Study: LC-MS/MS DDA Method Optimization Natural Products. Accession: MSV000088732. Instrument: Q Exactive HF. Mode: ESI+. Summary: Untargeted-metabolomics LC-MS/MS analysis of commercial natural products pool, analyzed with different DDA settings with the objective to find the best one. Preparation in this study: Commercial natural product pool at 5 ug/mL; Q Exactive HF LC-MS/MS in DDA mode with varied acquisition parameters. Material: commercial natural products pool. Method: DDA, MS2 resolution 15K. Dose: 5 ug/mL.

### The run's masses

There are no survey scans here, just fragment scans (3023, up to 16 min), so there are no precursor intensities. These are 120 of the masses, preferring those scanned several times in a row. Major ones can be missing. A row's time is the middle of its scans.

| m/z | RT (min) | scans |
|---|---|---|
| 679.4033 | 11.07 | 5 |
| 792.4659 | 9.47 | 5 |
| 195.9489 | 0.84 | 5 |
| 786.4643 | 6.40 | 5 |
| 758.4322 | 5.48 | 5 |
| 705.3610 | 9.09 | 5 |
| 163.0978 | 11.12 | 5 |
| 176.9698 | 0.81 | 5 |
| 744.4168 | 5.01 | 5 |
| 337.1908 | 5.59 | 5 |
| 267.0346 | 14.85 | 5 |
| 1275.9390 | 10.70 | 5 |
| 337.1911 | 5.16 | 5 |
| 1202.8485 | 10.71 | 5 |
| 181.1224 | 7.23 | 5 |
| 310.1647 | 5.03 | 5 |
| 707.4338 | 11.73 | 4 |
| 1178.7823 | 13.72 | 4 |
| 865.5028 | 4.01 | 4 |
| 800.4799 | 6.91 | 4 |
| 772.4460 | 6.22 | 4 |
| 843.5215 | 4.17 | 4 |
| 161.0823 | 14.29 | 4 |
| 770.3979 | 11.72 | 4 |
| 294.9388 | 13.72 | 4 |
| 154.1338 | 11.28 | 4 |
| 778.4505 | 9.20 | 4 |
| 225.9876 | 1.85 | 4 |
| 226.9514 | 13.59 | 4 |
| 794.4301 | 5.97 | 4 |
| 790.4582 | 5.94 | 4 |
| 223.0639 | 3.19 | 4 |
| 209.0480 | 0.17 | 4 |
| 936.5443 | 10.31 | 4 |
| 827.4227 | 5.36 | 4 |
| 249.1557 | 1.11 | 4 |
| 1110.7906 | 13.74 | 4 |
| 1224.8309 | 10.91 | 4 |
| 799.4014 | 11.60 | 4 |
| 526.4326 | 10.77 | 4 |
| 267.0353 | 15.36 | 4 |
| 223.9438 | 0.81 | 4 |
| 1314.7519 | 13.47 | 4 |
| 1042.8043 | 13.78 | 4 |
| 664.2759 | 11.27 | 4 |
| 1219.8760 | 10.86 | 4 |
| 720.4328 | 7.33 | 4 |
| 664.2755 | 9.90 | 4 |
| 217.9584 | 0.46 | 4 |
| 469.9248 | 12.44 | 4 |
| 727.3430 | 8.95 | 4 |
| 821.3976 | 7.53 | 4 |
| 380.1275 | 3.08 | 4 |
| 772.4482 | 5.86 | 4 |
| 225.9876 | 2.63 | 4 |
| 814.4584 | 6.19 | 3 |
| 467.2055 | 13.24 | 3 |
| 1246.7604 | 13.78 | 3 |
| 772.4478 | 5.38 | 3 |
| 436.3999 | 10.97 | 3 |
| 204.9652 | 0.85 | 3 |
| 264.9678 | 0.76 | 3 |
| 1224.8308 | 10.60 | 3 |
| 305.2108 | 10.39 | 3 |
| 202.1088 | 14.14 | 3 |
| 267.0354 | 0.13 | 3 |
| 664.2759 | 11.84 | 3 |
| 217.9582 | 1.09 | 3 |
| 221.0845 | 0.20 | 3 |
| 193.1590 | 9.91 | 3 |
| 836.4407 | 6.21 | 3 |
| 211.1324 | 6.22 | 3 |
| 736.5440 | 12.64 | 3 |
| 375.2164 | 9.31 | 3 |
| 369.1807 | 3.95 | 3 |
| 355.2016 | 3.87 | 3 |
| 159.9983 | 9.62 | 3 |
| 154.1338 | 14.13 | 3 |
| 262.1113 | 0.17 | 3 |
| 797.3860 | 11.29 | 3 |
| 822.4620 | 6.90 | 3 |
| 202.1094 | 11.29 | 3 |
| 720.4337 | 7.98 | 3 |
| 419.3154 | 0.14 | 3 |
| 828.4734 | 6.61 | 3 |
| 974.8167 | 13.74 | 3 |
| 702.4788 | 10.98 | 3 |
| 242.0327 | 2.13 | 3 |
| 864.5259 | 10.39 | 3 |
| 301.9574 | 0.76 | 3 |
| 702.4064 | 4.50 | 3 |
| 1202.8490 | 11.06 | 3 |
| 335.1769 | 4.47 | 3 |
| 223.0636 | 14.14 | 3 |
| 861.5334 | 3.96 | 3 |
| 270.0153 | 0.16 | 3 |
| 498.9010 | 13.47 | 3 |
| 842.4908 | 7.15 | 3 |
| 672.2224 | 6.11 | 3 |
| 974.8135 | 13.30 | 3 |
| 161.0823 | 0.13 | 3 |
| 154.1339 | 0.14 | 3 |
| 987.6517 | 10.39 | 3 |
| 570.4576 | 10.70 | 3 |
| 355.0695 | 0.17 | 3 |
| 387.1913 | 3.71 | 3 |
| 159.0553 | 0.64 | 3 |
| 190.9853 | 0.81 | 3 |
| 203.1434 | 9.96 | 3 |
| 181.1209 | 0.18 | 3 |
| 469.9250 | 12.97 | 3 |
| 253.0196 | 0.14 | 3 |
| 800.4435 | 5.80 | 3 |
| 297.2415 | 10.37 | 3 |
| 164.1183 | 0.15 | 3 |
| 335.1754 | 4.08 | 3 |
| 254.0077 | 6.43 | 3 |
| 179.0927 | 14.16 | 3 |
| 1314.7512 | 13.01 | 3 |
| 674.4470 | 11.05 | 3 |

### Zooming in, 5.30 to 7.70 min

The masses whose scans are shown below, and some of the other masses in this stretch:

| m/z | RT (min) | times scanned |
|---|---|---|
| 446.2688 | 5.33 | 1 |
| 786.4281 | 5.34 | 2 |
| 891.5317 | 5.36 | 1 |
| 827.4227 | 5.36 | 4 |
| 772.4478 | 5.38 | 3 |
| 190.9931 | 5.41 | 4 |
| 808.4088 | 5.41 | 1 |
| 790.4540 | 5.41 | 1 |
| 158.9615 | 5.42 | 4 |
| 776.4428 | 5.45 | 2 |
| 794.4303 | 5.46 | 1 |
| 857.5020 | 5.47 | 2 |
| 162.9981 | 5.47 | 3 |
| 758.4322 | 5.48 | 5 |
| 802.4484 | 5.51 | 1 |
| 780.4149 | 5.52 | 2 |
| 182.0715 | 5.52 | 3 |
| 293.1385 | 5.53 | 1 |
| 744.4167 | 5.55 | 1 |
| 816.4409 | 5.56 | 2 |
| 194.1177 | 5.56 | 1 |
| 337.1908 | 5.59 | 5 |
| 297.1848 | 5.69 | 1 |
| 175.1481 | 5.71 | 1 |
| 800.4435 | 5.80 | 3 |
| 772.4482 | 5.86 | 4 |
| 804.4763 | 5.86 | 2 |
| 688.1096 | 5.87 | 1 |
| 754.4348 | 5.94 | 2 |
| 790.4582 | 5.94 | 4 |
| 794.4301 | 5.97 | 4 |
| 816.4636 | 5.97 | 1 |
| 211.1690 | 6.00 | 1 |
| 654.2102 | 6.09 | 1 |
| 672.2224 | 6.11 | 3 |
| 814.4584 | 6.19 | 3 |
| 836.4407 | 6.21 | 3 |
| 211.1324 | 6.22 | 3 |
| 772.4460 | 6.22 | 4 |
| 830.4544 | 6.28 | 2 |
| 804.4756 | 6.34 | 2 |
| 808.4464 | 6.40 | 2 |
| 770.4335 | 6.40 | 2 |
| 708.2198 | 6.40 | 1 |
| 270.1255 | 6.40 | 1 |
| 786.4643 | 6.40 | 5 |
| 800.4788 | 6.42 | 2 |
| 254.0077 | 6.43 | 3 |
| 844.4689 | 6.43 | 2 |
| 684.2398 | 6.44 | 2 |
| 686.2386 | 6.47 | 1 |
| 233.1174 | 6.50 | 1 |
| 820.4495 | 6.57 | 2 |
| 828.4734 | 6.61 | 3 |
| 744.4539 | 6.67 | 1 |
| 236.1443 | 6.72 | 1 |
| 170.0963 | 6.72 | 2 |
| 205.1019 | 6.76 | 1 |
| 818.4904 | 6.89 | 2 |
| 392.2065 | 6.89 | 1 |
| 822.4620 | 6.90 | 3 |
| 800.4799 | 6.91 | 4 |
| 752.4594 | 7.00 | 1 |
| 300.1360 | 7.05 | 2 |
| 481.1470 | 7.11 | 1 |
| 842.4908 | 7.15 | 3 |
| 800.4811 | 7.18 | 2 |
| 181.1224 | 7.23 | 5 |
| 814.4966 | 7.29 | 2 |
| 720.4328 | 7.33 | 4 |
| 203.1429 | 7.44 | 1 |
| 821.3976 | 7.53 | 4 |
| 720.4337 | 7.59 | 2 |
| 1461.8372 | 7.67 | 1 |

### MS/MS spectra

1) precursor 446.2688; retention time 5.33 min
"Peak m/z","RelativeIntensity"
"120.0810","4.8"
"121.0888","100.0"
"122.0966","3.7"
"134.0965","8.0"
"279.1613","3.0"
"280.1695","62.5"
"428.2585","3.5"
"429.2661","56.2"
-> Peaks explained: 280.1695 C19H22NO+, 134.0965 C9H12N+, 120.0810 C8H10N+. Tentatively CN(C)c1ccc(C2CC3(C)C(CCC3(O)C#CCO)C3CCC4=CC(=O)CCC4=C23)cc1 or a related isomer (C29H35NO3, [M+H]+).
Chance of each structure for C29H35NO3 [M+H]+: CN(C)c1ccc(C2CC3(C)C(CCC3(O)C#CCO)C3CCC4=CC(=O)CCC4=C23)cc1: 0.16; CC#CC1(O)CCC2C3CCC4=CC(=O)CCC4=C3C(c3ccc([N+](C)(C)[O-])cc3)CC21C: 0.13; CC#CC1(O)CCC2C3CCC4=CC(=O)CCC4=C3C(c3ccc(N(C)C)cc3)OCC21C: 0.05; CC#CC1(O)OCCC2C3CCC4=CC(=O)CCC4=C3C(c3ccc(N(C)C)cc3)CC21C: 0.03; CN(C)c1ccc(C2CC3(C)C(CCC34CCC(=O)O4)C3CCC4=CC(=O)CCC4=C23)cc1: 0.03; none of these: 0.60

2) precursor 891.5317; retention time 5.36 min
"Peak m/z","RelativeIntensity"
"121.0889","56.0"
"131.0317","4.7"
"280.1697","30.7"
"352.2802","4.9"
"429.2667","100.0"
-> Appears at about the same time as scan 1, and together they fit one molecule, C29H35NO3, as [M+H]+ there and [2M+H]+ here. So this ion is probably C58H71N2O6+.

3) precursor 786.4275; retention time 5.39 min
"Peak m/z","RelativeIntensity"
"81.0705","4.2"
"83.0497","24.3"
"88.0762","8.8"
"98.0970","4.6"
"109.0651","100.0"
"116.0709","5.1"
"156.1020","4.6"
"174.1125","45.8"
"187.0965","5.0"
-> Peaks explained: 174.1125 C8H16NO3+, 109.0651 C7H9O+. Likely formula C39H63NO15 ([M+H]+, ion C39H64NO15+). Class: Carboxylic acids and derivatives.

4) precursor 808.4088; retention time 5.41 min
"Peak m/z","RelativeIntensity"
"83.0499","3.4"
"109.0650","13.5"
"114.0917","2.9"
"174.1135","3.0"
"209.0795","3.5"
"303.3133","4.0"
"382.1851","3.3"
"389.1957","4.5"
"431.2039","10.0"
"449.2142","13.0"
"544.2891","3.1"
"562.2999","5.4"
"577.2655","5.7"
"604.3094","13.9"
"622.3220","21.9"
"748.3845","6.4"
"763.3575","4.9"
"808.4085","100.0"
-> Appears at about the same time as scan 3, and together they fit one molecule, C39H63NO15, as [M+H]+ there and [M+Na]+ here. Fragment formulas: 604.3094 C30H47NNaO10+, 577.2655 C30H41O11+, 449.2142 C22H34NaO8+, 431.2039 C22H32NaO7+, 389.1957 C22H29O6+, 109.0650 C7H9O+. Tentatively Leucomycin A8, COC1C(OC(C)=O)CC(=O)OC(C)CC=CC=CC(O)C(C)CC(CC=O)C1OC1OC(C)C(OC2CC(C)(O)C(OC(C)=O)C(C)O2)C(N(C)C)C1O or a related isomer (C39H63NO15, [M+Na]+).
Chance of each structure for C39H63NO15 [M+Na]+: Leucomycin A8, COC1C(OC(C)=O)CC(=O)OC(C)CC=CC=CC(O)C(C)CC(CC=O)C1OC1OC(C)C(OC2CC(C)(O)C(OC(C)=O)C(C)O2)C(N(C)C)C1O: 0.25; COC1C(O)CC(=O)OC(C)CC=CC=CC(OC(C)=O)C(C)CC(CC=O)C1OC1OC(C)C(OC2CC(C)(O)C(OC(C)=O)C(C)O2)C(N(C)C)C1O: 0.15; COC1C(OC(C)=O)CC(=O)OC(C)CC=CC=CC(O)C(C)CC(CC=O)C1OC1OC(C)C(OC2CC(C)(OC(C)=O)C(O)C(C)O2)C(N(C)C)C1O: 0.12; none of these: 0.48

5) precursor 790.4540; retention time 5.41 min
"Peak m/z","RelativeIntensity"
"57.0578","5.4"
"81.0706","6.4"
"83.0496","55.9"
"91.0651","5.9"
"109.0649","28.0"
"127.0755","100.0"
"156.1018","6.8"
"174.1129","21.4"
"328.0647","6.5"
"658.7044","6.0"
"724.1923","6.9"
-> Peaks explained: 127.0755 C7H11O2+, 83.0496 C5H7O+. Likely formula C39H67NO15 ([M+H]+, ion C39H68NO15+).

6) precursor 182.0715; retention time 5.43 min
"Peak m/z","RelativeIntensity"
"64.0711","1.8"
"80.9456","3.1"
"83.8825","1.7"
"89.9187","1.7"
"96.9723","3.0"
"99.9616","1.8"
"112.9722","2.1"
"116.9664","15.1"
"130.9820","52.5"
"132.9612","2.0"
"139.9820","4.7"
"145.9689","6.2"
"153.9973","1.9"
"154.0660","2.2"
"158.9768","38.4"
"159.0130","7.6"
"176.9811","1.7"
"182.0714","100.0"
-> Likely inorganic or metal-containing ion.

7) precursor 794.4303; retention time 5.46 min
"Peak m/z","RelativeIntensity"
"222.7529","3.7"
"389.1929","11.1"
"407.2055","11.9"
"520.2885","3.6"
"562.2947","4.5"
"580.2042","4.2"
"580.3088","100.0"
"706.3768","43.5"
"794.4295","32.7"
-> Fragment formulas: 706.3768 C35H57NNaO12+, 580.3088 C28H47NNaO10+, 389.1929 C20H30NaO6+. Likely formula C39H65NO14 ([M+Na]+, ion C39H65NNaO14+). Class: Organooxygen compounds.
Chance of each structure for C39H65NO14 [M+Na]+: CCCC(=O)OC1(C)CC(OC2C(C)OC(OC3C(CC=O)CC(C)C(O)C=CC=CCC(C)OC(=O)CC(O)C3OC)C(O)C2N(C)C)OC(C)C1O: 0.08; Leucomycin A5, CCCC(=O)OC1C(C)OC(OC2C(C)OC(OC3C(CC=O)CC(C)C(O)C=CC=CCC(C)OC(=O)CC(O)C3OC)C(O)C2N(C)C)CC1(C)O: 0.07; none of these: 0.85

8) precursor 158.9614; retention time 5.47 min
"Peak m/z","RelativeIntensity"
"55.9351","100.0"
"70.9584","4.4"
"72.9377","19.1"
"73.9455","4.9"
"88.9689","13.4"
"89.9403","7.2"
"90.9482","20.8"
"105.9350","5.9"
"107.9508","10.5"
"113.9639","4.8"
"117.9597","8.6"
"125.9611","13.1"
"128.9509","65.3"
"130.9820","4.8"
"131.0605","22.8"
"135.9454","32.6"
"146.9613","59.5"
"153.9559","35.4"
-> Likely salt cluster ion.

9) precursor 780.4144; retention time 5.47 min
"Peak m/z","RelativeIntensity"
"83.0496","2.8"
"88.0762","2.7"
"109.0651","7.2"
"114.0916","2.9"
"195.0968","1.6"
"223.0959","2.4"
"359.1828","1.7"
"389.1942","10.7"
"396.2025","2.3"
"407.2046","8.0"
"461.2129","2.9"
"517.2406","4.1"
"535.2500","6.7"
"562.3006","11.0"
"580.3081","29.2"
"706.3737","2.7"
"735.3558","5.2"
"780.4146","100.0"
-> Mass differences fit C2H7N to 735.3558. Assigned ions: 580.3081 C28H47NNaO10+, 389.1942 C20H30NaO6+. [M+Na]+ of C38H63NO14, probably Leucomycin A7, CCC(=O)OC1C(C)OC(OC2C(C)OC(OC3C(CC=O)CC(C)C(O)C=CC=CCC(C)OC(=O)CC(O)C3OC)C(O)C2N(C)C)CC1(C)O.
Chance of each structure for C38H63NO14 [M+Na]+: Leucomycin A7, CCC(=O)OC1C(C)OC(OC2C(C)OC(OC3C(CC=O)CC(C)C(O)C=CC=CCC(C)OC(=O)CC(O)C3OC)C(O)C2N(C)C)CC1(C)O: 0.71; none of these: 0.29

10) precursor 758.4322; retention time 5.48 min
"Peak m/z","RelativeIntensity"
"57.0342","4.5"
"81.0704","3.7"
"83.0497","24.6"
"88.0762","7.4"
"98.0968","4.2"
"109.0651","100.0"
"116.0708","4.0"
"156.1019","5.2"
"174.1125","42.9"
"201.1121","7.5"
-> Appears at about the same time as scan 9, and the two masses fit one molecule, C38H63NO14, as [M+Na]+ there and [M+H]+ here. Assigned ions: 201.1121 C10H17O4+, 174.1125 C8H16NO3+, 156.1019 C8H14NO2+, 109.0651 C7H9O+, 88.0762 C4H10NO+, 83.0497 C5H7O+. [M+H]+ of C38H63NO14; best candidate, uncertain: Leucomycin A7, CCC(=O)OC1C(C)OC(OC2C(C)OC(OC3C(CC=O)CC(C)C(O)C=CC=CCC(C)OC(=O)CC(O)C3OC)C(O)C2N(C)C)CC1(C)O.
Chance of each structure for C38H63NO14 [M+H]+: Leucomycin A7, CCC(=O)OC1C(C)OC(OC2C(C)OC(OC3C(CC=O)CC(C)C(O)C=CC=CCC(C)OC(=O)CC(O)C3OC)C(O)C2N(C)C)CC1(C)O: 0.69; none of these: 0.31

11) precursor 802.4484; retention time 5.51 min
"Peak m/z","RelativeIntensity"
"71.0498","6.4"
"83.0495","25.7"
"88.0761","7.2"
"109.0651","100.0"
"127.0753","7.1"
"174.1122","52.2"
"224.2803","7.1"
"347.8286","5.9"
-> Ion formula probably C40H66NO15+. What was isolated is the M+2 isotope of that ion.

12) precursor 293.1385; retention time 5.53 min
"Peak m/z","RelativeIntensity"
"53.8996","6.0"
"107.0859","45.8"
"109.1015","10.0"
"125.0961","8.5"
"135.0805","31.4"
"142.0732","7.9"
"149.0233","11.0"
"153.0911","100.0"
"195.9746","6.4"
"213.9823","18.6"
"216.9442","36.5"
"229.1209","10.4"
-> Peaks explained: 153.0911 C9H13O2+, 149.0233 C8H5O3+, 135.0805 C9H11O+, 125.0961 C8H13O+, 109.1015 C8H13+, 107.0859 C8H11+. Likely formula C16H20O5 ([M+H]+, ion C16H21O5+).

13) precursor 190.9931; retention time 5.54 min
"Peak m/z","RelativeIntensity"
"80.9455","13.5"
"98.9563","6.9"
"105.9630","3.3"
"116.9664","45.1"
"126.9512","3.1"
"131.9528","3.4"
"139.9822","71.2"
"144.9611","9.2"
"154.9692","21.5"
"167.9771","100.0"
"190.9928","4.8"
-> Likely inorganic or metal-containing ion.

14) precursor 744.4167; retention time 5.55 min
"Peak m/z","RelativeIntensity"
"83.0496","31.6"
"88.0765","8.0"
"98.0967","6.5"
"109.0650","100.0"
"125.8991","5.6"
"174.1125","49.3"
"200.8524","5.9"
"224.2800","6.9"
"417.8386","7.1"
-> Assigned ions: 174.1125 C8H16NO3+, 109.0650 C7H9O+, 88.0765 C4H10NO+, 83.0496 C5H7O+. [M+H]+ of C37H61NO14; best candidate, uncertain: Leucomycin A9, COC1C(O)CC(=O)OC(C)CC=CC=CC(O)C(C)CC(CC=O)C1OC1OC(C)C(OC2CC(C)(O)C(OC(C)=O)C(C)O2)C(N(C)C)C1O. Class: Organooxygen compounds.
Chance of each structure for C37H61NO14 [M+H]+: Leucomycin A9, COC1C(O)CC(=O)OC(C)CC=CC=CC(O)C(C)CC(CC=O)C1OC1OC(C)C(OC2CC(C)(O)C(OC(C)=O)C(C)O2)C(N(C)C)C1O: 0.66; COC1C(OC(C)=O)CC(=O)OC(C)CC=CC=CC(O)C(C)CC(CC=O)C1OC1OC(C)C(OC2CC(C)(O)C(O)C(C)O2)C(N(C)C)C1O: 0.04; none of these: 0.30

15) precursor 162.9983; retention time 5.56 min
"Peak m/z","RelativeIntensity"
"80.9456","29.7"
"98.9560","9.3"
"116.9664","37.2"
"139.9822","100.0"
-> Likely inorganic or metal-containing ion.

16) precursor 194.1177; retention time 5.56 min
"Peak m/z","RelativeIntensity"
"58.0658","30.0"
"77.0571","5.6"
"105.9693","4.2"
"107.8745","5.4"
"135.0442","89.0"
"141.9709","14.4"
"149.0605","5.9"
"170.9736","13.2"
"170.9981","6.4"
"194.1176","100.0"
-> Mass differences fit C3H9N to 135.0442. Assigned ions: 149.0605 C9H9O2+, 135.0442 C8H7O2+, 58.0658 C3H8N+. [M]+ of C11H16NO2; best candidate, uncertain: (4-carboxyphenyl)methyl-trimethylazanium, C[N+](C)(C)Cc1ccc(C(=O)O)cc1.
Chance of each structure for C11H16NO2 [M]+: (4-carboxyphenyl)methyl-trimethylazanium, C[N+](C)(C)Cc1ccc(C(=O)O)cc1: 0.54; (3-carboxyphenyl)methyl-trimethylazanium, C[N+](C)(C)Cc1cccc(C(=O)O)c1: 0.06; none of these: 0.40

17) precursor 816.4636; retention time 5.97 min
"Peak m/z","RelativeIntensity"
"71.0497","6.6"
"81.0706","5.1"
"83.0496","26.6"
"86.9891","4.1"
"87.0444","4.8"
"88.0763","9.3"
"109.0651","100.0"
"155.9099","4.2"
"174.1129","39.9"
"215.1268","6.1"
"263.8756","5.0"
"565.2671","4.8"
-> Tentatively midecamycin, CCC(=O)OC1CC(=O)OC(C)CC=CC=CC(O)C(C)CC(CC=O)C(OC2OC(C)C(OC3CC(C)(O)C(OC(=O)CC)C(C)O3)C(N(C)C)C2O)C1OC or a related isomer (C41H67NO15, [M+H]+). What was isolated is the M+2 isotope of that ion.

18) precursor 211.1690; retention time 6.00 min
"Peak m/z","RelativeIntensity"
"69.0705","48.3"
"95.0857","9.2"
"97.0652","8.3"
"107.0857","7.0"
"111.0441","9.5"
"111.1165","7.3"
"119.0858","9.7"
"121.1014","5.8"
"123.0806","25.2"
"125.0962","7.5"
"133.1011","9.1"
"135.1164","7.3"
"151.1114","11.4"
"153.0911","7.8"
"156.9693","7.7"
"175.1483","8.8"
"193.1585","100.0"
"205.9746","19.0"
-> Assigned product ions: 193.1585 C13H21O+, 151.1114 C10H15O+, 123.0806 C8H11O+, 69.0705 C5H9+. Likely formula C13H22O2 ([M+H]+, ion C13H23O2+).
Chance of each structure for C13H22O2 [M+H]+: Neryl propionate, CCC(=O)OCC=C(C)CCC=C(C)C: 0.10; none of these: 0.90

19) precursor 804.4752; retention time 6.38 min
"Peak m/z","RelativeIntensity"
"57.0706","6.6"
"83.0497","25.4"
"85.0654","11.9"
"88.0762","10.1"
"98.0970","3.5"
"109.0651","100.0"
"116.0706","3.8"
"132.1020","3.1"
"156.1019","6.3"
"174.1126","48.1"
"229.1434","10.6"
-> Assigned ions: 229.1434 C12H21O4+, 174.1126 C8H16NO3+, 109.0651 C7H9O+, 88.0762 C4H10NO+, 85.0654 C5H9O+, 83.0497 C5H7O+. The ion is C40H70NO15+.

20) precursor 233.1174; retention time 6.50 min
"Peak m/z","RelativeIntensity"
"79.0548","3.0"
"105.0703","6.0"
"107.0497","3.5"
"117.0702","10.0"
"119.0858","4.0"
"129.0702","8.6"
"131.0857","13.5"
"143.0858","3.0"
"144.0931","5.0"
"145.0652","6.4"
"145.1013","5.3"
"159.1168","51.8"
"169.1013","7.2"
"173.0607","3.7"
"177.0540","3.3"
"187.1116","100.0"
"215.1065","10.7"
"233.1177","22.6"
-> Fragment formulas: 215.1065 C14H15O2+, 187.1116 C13H15O+, 159.1168 C12H15+, 131.0857 C10H11+, 129.0702 C10H9+, 117.0702 C9H9+. Level 3: related to the [M+H]+ ion of a known compound, CC(C(=O)O)=C1C=CC2(C)CCC(=O)C(C)C2C1=O, with -CH2O (-30.0106 Da). Likely C14H16O3, observed as [M+H]+. The formula is firmer than the structure.

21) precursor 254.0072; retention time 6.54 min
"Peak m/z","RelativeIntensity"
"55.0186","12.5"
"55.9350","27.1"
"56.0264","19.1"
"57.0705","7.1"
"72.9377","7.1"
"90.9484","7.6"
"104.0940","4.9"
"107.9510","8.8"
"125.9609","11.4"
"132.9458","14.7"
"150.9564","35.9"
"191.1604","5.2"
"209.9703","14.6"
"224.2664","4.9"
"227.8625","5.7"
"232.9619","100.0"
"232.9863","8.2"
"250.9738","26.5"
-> Likely inorganic or metal-containing ion.

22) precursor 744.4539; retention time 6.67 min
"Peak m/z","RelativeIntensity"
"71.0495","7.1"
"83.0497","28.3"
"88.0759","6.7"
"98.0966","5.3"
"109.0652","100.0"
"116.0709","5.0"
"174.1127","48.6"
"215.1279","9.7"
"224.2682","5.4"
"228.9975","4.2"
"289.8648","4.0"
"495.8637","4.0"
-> Ion formula probably C38H66NO13+. Class: Organooxygen compounds.

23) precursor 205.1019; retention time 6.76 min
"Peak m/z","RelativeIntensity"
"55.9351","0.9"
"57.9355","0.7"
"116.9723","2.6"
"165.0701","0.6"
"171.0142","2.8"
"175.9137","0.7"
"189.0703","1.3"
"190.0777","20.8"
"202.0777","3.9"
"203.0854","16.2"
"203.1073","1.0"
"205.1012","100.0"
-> The ion is C16H13+.

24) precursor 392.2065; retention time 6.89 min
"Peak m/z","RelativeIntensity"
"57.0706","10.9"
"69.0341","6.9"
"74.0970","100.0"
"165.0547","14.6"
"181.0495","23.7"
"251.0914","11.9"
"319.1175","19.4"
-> Peaks explained: 319.1175 C17H19O6+, 251.0914 C13H15O5+, 181.0495 C9H9O4+, 165.0547 C9H9O3+. Formula only (level 4): ion C21H30NO6+; adduct uncertain.

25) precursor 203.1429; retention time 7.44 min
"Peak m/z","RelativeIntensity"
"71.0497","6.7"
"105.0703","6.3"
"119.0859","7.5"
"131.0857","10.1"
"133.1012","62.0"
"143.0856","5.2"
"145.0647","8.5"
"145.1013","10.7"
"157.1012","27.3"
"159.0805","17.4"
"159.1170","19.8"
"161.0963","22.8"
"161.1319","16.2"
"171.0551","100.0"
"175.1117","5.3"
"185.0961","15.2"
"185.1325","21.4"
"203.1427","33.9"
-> Mass differences fit H2O to 185.1325, C2H2O to 161.1319, C3H6 to 161.0963, C2H6O to 157.1012. The ion is C14H19O+.

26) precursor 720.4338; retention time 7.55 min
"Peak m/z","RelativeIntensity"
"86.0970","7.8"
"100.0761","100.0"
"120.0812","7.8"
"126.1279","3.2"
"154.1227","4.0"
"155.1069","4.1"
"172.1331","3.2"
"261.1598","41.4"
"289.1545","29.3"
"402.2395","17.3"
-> Fragment formulas: 402.2395 C22H32N3O4+, 289.1545 C16H21N2O3+, 261.1598 C15H21N2O2+, 120.0812 C8H10N+, 100.0761 C5H10NO+, 86.0970 C5H12N+. Likely Carfilzomib, CC(C)CC(NC(=O)C(CCc1ccccc1)NC(=O)CN1CCOCC1)C(=O)NC(Cc1ccccc1)C(=O)NC(CC(C)C)C(=O)C1(C)CO1 or a close isomer (C40H57N5O7, [M+H]+). Class: Polypeptides.

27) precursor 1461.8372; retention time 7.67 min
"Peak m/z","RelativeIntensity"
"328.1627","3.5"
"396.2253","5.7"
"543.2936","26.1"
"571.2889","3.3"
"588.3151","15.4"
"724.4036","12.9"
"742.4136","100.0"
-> Elutes with scan 26, and together they fit one molecule, C40H57N5O7, as [M+H]+ there and [2M+Na]+ here. The ion is then C80H114N10NaO14+.

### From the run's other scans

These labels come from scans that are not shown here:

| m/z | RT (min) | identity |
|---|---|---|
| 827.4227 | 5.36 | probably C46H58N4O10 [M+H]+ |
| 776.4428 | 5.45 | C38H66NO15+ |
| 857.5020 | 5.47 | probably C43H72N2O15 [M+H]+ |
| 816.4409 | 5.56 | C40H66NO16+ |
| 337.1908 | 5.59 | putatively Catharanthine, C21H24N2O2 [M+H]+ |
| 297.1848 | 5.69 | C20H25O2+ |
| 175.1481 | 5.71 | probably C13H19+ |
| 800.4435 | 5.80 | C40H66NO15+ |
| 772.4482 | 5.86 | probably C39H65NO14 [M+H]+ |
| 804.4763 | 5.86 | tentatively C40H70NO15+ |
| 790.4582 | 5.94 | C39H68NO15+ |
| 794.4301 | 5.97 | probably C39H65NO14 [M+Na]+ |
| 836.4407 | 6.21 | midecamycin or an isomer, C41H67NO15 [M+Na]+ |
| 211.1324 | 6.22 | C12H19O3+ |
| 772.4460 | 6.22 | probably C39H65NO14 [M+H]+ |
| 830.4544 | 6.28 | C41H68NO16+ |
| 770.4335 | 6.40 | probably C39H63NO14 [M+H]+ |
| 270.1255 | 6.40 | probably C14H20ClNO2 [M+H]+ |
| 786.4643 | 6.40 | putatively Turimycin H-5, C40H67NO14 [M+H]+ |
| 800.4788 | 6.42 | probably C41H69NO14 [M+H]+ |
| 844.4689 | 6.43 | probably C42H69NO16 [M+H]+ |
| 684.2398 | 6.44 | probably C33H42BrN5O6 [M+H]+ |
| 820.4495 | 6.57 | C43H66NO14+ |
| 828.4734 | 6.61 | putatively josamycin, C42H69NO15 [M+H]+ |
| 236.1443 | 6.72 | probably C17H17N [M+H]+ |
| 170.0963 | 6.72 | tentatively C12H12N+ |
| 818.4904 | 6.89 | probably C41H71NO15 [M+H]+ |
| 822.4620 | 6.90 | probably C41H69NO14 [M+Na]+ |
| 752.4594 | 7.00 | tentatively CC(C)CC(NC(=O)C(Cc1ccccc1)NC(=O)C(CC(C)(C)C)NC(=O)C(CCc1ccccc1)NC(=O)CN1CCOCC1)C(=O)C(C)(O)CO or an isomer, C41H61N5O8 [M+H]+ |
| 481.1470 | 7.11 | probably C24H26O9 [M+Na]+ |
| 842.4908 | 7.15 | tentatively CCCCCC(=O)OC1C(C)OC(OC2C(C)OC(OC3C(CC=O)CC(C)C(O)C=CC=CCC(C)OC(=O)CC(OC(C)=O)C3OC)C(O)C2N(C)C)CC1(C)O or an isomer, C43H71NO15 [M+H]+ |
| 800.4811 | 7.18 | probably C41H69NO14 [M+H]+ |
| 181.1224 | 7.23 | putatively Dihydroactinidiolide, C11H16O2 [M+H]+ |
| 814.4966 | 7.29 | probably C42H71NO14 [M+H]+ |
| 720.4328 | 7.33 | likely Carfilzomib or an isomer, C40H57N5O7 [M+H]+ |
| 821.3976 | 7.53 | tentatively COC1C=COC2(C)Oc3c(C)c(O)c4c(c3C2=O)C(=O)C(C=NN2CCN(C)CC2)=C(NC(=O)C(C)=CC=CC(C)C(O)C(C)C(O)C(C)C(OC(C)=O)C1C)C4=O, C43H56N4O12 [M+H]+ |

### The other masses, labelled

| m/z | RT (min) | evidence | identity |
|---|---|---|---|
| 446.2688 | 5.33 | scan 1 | tentatively CN(C)c1ccc(C2CC3(C)C(CCC3(O)C#CCO)C3CCC4=CC(=O)CCC4=C23)cc1 or an isomer, C29H35NO3 [M+H]+ |
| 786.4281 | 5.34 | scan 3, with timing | probably [M+H]+ of the molecule that gives 808.4088 (tentatively Leucomycin A8 or an isomer) |
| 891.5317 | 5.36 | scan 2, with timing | probably [2M+H]+ of the molecule that gives 446.2688 (C29H35NO3) |
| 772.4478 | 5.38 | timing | probably [M+H]+ of the molecule that gives 794.4303 (C39H65NO14) |
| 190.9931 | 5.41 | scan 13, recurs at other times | probably an inorganic or metal-containing ion (perhaps background, or a peak's tail) |
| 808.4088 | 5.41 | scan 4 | tentatively Leucomycin A8 or an isomer, C39H63NO15 [M+Na]+ |
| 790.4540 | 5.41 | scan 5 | probably C39H67NO15 [M+H]+ |
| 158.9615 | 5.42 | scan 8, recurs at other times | probably a salt cluster ion (perhaps background, or a peak's tail) |
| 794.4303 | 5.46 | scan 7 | probably C39H65NO14 [M+Na]+ |
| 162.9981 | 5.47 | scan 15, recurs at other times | probably an inorganic or metal-containing ion (perhaps background, or a peak's tail) |
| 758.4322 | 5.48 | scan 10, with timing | probably [M+H]+ of the molecule that gives 780.4149 (likely Leucomycin A7) |
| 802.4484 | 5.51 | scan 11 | perhaps an isotope peak of C40H66NO15+ |
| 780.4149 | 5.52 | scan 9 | likely Leucomycin A7, C38H63NO14 [M+Na]+ |
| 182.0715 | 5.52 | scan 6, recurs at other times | probably an inorganic or metal-containing ion (perhaps background, or a peak's tail) |
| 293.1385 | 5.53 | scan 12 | probably C16H20O5 [M+H]+ |
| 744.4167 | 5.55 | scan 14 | tentatively Leucomycin A9, C37H61NO14 [M+H]+ |
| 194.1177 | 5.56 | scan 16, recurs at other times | tentatively (4-carboxyphenyl)methyl-trimethylazanium, C11H16NO2 [M]+, usually a lab contaminant (perhaps background, or a peak's tail) |
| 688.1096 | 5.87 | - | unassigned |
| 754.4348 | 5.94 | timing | probably [M+H-H2O]+ of the molecule that gives 794.4301 (C39H65NO14) |
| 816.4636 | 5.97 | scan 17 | perhaps an isotope peak of C41H68NO15+ |
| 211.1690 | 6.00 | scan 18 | probably C13H22O2 [M+H]+ |
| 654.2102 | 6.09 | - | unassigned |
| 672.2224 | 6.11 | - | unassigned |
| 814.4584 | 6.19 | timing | probably [M+H]+ of the molecule that gives 836.4407 (midecamycin or an isomer) |
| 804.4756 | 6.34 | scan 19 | C40H70NO15+ |
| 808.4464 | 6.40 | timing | probably [M+Na]+ of the molecule that gives 786.4643 (putatively Turimycin H-5) |
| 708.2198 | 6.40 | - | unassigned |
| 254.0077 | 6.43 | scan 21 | probably an inorganic or metal-containing ion |
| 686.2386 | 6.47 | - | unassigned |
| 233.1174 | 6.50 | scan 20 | probably C14H16O3 [M+H]+ |
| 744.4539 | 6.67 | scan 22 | tentatively C38H66NO13+ |
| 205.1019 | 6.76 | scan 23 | probably C16H13+ |
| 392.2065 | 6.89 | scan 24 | C21H30NO6+ |
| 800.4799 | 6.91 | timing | probably [M+H-H2O]+ of the molecule that gives 818.4904 (C41H71NO15) |
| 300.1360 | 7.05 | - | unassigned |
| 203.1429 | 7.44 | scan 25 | C14H19O+ |
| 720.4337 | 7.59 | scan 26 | likely Carfilzomib or an isomer, C40H57N5O7 [M+H]+ |
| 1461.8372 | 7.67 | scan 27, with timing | probably [2M+Na]+ of the molecule that gives 720.4337 (likely Carfilzomib or an isomer) |

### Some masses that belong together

- At 5.33 min, 2 masses probably come from one molecule, tentatively CN(C)c1ccc(C2CC3(C)C(CCC3(O)C#CCO)C3CCC4=CC(=O)CCC4=C23)cc1 or an isomer (C29H35NO3): 446.2688 [M+H]+ and 891.5317 [2M+H]+.
- At 5.41 min, 2 masses probably come from one molecule, tentatively Leucomycin A8 or an isomer (C39H63NO15): 808.4088 [M+Na]+ and 786.4281 [M+H]+.
- At 5.46 min, 2 masses probably come from one molecule, C39H65NO14: 794.4303 [M+Na]+ and 772.4478 [M+H]+.
- At 5.52 min, 2 masses probably come from one molecule, likely Leucomycin A7 (C38H63NO14): 780.4149 [M+Na]+ and 758.4322 [M+H]+.
- At 5.97 min, 2 masses probably come from one molecule, C39H65NO14: 794.4301 [M+Na]+ and 754.4348 [M+H-H2O]+.
- At 6.21 min, 2 masses probably come from one molecule, midecamycin or an isomer (C41H67NO15): 836.4407 [M+Na]+ and 814.4584 [M+H]+.
- At 6.40 min, 2 masses probably come from one molecule, putatively Turimycin H-5 (C40H67NO14): 786.4643 [M+H]+ and 808.4464 [M+Na]+.
- At 6.89 min, 2 masses probably come from one molecule, C41H71NO15: 818.4904 [M+H]+ and 800.4799 [M+H-H2O]+.
- At 7.59 min, 2 masses probably come from one molecule, likely Carfilzomib or an isomer (C40H57N5O7): 720.4337 [M+H]+ and 1461.8372 [2M+Na]+.